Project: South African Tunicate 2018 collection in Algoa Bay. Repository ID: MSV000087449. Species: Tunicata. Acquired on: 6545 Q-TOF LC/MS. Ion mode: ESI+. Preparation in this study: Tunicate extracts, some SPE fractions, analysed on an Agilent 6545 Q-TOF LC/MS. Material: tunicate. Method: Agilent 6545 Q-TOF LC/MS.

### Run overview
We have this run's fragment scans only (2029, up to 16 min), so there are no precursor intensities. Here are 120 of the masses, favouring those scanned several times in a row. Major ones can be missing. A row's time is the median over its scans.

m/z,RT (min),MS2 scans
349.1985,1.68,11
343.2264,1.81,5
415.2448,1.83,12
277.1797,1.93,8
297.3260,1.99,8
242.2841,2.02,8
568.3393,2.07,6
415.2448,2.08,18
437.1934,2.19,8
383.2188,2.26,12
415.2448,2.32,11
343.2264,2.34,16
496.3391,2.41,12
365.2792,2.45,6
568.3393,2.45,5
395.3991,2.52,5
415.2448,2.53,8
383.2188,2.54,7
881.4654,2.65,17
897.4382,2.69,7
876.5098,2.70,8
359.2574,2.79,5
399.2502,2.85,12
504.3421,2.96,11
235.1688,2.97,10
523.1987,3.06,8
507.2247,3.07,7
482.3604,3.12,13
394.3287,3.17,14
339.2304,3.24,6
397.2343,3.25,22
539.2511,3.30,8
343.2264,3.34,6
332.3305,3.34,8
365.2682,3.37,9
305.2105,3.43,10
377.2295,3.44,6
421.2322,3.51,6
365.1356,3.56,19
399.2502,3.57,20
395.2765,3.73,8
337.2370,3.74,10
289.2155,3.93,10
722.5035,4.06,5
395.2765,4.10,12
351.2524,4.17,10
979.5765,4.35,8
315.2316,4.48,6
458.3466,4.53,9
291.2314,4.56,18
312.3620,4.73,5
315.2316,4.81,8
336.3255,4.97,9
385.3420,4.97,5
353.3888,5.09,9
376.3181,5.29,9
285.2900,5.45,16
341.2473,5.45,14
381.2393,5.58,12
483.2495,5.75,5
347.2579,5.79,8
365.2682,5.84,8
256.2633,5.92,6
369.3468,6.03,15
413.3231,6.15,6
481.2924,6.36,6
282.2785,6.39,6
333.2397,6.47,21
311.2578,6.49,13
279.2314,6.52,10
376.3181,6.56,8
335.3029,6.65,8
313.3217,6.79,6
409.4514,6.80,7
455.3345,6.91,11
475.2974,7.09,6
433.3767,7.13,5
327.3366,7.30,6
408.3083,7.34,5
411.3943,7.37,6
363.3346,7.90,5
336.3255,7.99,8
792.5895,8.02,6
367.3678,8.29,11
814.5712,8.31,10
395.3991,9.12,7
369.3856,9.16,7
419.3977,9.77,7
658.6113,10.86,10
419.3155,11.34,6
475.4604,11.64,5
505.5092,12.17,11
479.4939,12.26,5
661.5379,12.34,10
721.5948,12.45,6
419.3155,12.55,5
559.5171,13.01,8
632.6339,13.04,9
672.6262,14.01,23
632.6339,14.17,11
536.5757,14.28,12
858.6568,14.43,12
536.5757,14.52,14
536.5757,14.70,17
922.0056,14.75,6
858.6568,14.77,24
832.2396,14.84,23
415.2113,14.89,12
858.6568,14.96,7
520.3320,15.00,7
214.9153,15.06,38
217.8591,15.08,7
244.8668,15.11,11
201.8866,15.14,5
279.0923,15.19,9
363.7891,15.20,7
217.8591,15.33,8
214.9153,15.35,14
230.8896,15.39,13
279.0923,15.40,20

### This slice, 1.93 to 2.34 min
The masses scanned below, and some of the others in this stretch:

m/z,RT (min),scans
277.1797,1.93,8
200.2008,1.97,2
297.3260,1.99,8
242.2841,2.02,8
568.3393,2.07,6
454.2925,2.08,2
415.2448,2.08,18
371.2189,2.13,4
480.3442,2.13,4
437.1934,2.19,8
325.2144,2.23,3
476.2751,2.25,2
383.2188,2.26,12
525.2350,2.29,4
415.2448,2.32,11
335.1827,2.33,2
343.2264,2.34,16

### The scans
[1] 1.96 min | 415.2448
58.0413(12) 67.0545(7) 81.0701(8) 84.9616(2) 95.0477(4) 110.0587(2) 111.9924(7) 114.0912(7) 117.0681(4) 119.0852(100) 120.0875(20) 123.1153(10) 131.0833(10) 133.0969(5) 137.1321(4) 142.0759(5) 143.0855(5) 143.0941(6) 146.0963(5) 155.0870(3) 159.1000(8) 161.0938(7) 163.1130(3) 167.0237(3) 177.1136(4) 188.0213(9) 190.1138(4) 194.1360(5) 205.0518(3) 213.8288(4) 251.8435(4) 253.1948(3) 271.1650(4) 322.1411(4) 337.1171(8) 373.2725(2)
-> Tentative composition C23H36NaO5+. This scan alone may not settle the call. Confidence 0.74.
Peak assignments: 271.1650 C16H24NaO2+ | 161.0938 C9H14NaO+ | 159.1000 C8H15O3+ | 143.0855 C11H11+ | 137.1321 C10H17+ | 119.0852 C9H11+ | 81.0701 C6H9+ | 67.0545 C5H7+

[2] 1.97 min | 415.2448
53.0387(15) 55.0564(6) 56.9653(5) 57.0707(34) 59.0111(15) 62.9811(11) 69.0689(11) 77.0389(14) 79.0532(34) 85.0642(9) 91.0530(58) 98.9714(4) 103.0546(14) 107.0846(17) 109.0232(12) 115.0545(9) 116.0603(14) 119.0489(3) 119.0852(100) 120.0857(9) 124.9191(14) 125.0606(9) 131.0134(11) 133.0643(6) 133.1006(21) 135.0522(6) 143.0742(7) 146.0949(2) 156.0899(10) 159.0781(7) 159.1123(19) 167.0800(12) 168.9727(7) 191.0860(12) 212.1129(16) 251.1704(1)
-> Tentative composition C23H36NaO5+. This scan alone may not settle the call. Confidence 0.74.
Peak assignments: 159.0781 C9H12NaO+ | 133.1006 C10H13+ | 133.0643 C9H9O+ | 119.0852 C9H11+ | 115.0545 C9H7+ | 107.0846 C8H11+ | 103.0546 C8H7+ | 91.0530 C7H7+ | 85.0642 C5H9O+ | 79.0532 C6H7+ | 77.0389 C6H5+ | 69.0689 C5H9+ | 53.0387 C4H5+

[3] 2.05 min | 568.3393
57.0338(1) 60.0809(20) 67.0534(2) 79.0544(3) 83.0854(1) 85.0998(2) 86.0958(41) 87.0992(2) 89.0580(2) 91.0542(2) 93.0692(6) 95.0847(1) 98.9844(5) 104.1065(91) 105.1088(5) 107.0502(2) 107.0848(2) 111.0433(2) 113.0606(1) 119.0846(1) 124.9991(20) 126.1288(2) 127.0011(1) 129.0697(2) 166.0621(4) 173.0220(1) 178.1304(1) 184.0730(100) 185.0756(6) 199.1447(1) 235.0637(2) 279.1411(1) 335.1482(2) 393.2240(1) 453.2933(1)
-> Fragments are those of a lysophosphatidylcholine. Mass fits LPC 22:6, C30H50NO7P, as [M+H]+.
Peak assignments: 184.0730 C5H15NO4P+ | 124.9991 C2H6O4P+ | 104.1065 C5H14NO+ | 98.9844 H4O4P+ | 93.0692 C7H9+ | 86.0958 C5H12N+ | 60.0809 C3H10N+

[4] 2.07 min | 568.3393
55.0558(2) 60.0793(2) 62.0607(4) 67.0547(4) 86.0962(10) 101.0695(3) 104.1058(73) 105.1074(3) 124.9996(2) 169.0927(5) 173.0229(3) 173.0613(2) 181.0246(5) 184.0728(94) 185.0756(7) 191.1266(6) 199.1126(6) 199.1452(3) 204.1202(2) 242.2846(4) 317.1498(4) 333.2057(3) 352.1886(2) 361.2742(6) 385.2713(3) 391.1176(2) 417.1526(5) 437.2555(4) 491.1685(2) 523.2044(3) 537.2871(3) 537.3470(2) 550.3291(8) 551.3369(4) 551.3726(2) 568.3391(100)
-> lysophosphatidylcholine; LPC 22:6; C30H50NO7P; [M+H]+.
Peak assignments: 568.3391 C30H51NO7P+ (precursor) | 550.3291 C30H49NO6P+ | 361.2742 C23H37O3+ | 317.1498 C15H26O5P+ | 242.2846 C16H36N+ | 191.1266 C9H19O4+ | 184.0728 C5H15NO4P+ | 181.0246 C5H10O5P+ | 104.1058 C5H14NO+ | 86.0962 C5H12N+ | 67.0547 C5H7+

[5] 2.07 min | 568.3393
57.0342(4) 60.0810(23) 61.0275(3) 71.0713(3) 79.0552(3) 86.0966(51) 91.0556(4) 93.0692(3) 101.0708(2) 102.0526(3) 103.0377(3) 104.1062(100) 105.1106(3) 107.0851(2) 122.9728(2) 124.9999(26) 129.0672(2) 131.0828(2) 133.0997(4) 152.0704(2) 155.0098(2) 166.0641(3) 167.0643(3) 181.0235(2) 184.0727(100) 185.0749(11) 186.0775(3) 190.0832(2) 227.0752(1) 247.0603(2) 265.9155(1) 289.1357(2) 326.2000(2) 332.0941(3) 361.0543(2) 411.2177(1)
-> [M+H]+ of LPC 22:6, C30H50NO7P (rule-based lipid annotation).
Peak assignments: 184.0727 C5H15NO4P+ | 133.0997 C10H13+ | 124.9999 C2H6O4P+ | 104.1062 C5H14NO+ | 86.0966 C5H12N+ | 60.0810 C3H10N+ | 57.0342 C3H5O+

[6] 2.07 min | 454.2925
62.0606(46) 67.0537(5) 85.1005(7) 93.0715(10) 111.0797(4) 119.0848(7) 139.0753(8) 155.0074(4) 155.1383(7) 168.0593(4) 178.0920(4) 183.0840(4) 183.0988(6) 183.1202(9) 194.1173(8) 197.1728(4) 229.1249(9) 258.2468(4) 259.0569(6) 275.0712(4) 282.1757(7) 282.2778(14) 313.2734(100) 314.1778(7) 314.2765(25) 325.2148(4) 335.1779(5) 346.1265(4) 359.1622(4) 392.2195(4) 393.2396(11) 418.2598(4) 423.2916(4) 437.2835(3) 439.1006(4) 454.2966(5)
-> lysophosphatidylethanolamine; LPE 16:0; C21H44NO7P; [M+H]+.
Peak assignments: 393.2396 C19H38O6P+ | 392.2195 C18H35NO6P+ | 313.2734 C19H37O3+ | 282.2778 C18H36NO+ | 194.1173 C11H16NO2+ | 139.0753 C8H11O2+ | 119.0848 C9H11+ | 85.1005 C6H13+ | 67.0537 C5H7+ | 62.0606 C2H8NO+

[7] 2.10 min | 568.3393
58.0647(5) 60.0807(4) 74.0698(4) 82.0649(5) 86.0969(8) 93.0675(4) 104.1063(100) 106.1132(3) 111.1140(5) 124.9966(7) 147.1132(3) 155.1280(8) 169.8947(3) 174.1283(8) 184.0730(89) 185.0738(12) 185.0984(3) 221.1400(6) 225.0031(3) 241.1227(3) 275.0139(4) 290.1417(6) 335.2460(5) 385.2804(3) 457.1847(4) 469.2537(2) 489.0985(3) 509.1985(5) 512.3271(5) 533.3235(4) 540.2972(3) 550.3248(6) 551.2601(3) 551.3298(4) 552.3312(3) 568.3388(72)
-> Fragments are those of a lysophosphatidylcholine. Mass fits LPC 22:6, C30H50NO7P, as [M+H]+.
Peak assignments: 568.3388 C30H51NO7P+ (precursor) | 550.3248 C30H49NO6P+ | 184.0730 C5H15NO4P+ | 104.1063 C5H14NO+ | 86.0969 C5H12N+ | 82.0649 C5H8N+ | 60.0807 C3H10N+ | 58.0647 C3H8N+

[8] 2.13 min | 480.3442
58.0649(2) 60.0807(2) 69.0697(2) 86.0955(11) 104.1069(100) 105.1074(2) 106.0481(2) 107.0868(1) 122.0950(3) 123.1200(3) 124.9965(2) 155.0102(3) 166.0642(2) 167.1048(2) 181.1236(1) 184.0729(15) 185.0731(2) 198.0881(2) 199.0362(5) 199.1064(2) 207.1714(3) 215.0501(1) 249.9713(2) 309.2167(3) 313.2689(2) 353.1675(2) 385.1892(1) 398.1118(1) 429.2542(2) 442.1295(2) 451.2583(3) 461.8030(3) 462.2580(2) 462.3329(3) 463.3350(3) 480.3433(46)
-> Likely formula C24H50NO6P ([M+H]+, ion C24H51NO6P+). Confidence 0.95.
Peak assignments: 480.3433 C24H51NO6P+ (precursor) | 199.0362 C5H12O6P+ | 184.0729 C5H15NO4P+ | 104.1069 C5H14NO+ | 86.0955 C5H12N+

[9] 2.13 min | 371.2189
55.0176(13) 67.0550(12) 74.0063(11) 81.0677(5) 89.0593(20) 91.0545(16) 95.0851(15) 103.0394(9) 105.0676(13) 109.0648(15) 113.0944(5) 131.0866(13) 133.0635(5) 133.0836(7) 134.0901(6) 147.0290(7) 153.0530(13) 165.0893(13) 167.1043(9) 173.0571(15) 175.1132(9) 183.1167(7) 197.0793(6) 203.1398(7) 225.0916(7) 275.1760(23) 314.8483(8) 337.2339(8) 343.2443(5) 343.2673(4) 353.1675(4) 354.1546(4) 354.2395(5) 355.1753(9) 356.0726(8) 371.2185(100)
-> Tentative composition C21H32NaO4+. Confidence 0.89.
Peak assignments: 371.2185 C21H32NaO4+ (precursor) | 203.1398 C12H20NaO+ | 197.0793 C10H13O4+ | 183.1167 C14H15+ | 173.0571 C9H10NaO2+ | 167.1043 C8H16NaO2+ | 133.0635 C9H9O+ | 109.0648 C7H9O+ | 103.0394 C4H7O3+ | 95.0851 C7H11+ | 91.0545 C7H7+ | 55.0176 C3H3O+

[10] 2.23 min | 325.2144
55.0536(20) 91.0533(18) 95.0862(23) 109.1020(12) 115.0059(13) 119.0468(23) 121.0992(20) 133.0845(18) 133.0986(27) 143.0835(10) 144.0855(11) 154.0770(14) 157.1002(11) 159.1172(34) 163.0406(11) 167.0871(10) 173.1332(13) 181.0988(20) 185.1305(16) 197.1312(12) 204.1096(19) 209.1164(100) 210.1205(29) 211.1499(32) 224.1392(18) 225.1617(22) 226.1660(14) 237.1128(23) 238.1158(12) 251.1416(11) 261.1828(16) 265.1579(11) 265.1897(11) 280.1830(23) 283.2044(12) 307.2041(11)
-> Tentative composition C20H30NaO2+.

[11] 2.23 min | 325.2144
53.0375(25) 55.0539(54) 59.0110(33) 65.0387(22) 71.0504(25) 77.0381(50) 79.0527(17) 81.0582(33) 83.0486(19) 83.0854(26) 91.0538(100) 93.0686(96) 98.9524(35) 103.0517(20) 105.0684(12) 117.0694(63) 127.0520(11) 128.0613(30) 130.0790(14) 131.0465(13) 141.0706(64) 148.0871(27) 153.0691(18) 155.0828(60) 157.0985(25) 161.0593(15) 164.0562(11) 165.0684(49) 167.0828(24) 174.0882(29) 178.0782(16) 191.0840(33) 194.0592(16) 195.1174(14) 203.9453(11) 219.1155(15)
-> Tentative composition C20H30NaO2+. Confidence 0.69.
Peak assignments: 161.0593 C10H9O2+ | 153.0691 C12H9+ | 148.0871 C10H12O+• | 131.0465 C7H8NaO+ | 128.0613 C10H8+• | 117.0694 C9H9+ | 93.0686 C7H9+ | 91.0538 C7H7+ | 83.0854 C6H11+ | 83.0486 C5H7O+ | 77.0381 C6H5+ | 65.0387 C5H5+ | 55.0539 C4H7+ | 53.0375 C4H5+
Candidates for C20H30O2 [M+Na]+, with the chance of each: peretinoin, CC(C)=CCCC(C)=CCCC(C)=CC=CC(C)=CC(=O)O 0.23 | none of these 0.77

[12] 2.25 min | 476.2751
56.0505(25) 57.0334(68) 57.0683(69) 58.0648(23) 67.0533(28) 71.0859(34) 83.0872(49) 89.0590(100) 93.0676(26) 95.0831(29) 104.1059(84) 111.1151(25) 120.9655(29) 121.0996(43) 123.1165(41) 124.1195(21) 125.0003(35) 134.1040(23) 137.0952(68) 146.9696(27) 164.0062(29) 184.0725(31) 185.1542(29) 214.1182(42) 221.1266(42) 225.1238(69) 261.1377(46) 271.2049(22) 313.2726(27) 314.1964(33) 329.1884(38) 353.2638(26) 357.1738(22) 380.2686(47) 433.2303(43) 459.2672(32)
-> A weak lead: LPE 16:0, C21H44NO7P, [M+Na]+. This scan alone may not settle the call. Confidence 0.68.
Peak assignments: 433.2303 C19H39NaO7P+ | 353.2638 C19H38NaO4+ | 313.2726 C19H37O3+ | 271.2049 C19H27O+ | 137.0952 C9H13O+ | 125.0003 C2H6O4P+ | 123.1165 C9H15+ | 104.1059 C5H14NO+ | 89.0590 C4H9O2+ | 71.0859 C5H11+ | 67.0533 C5H7+ | 58.0648 C3H8N+ | 57.0334 C3H5O+

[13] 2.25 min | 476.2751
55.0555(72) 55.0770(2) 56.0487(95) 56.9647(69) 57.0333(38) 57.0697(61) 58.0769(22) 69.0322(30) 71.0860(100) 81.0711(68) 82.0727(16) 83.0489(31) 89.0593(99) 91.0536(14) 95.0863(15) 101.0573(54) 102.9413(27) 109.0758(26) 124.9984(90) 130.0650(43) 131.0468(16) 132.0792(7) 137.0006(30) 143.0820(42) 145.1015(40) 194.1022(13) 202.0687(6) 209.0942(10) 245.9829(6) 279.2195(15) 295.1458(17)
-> A weak lead: LPE 16:0, C21H44NO7P, [M+Na]+. This scan alone may not settle the call. Confidence 0.68.
Peak assignments: 209.0942 C15H13O+ | 145.1015 C11H13+ | 130.0650 C9H8N+ | 91.0536 C7H7+ | 89.0593 C4H9O2+ | 83.0489 C5H7O+ | 71.0860 C5H11+ | 57.0697 C4H9+ | 57.0333 C3H5O+ | 56.0487 C3H6N+

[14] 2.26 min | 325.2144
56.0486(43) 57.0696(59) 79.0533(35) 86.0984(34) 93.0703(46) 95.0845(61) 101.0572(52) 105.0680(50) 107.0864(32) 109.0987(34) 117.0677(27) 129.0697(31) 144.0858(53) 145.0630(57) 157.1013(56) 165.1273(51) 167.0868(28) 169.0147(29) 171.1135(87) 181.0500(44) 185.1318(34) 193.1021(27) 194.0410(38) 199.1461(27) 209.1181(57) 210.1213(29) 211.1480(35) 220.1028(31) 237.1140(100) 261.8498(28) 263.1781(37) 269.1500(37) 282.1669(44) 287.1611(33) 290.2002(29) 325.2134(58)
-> Mass differences fit C4H8 to 269.1500. By mass alone: 165.1273 C11H17O+, 157.1013 C12H13+, 129.0697 C10H9+, 95.0845 C7H11+, 93.0703 C7H9+, 79.0533 C6H7+, 57.0696 C4H9+, 56.0486 C3H6N+.

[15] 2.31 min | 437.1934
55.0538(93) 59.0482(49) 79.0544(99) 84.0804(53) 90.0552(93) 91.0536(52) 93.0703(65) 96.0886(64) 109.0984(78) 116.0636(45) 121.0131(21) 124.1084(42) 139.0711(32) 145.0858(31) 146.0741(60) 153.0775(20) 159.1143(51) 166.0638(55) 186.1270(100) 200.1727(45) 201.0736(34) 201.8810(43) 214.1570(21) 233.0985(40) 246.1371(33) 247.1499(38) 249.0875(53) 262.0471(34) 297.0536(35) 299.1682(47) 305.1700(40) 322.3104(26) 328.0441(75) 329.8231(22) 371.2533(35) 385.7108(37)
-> By mass alone: 145.0858 C7H13O3+, 93.0703 C7H9+, 91.0536 C7H7+, 90.0552 C3H8NO2+, 84.0804 C5H10N+, 79.0544 C6H7+, 59.0482 C3H7O+, 55.0538 C4H7+. Possible markers: 91.0536 (benzyl or tropylium), 84.0804 (lysine or pipecolate immonium).

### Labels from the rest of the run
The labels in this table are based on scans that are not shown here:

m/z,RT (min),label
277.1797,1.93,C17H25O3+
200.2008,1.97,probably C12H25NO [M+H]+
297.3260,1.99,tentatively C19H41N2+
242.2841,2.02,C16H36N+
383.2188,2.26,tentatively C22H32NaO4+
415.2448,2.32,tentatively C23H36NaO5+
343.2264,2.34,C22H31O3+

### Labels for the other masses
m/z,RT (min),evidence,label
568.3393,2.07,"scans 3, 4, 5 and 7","LPC 22:6, C30H50NO7P [M+H]+"
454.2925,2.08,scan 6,"LPE 16:0, C21H44NO7P [M+H]+"
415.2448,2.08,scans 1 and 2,tentatively C23H36NaO5+
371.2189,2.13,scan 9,tentatively C21H32NaO4+
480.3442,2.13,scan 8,probably C24H50NO6P [M+H]+
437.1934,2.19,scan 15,unlabelled
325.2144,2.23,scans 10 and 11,tentatively C20H30NaO2+
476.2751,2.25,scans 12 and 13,"tentatively LPE 16:0, C21H44NO7P [M+Na]+"
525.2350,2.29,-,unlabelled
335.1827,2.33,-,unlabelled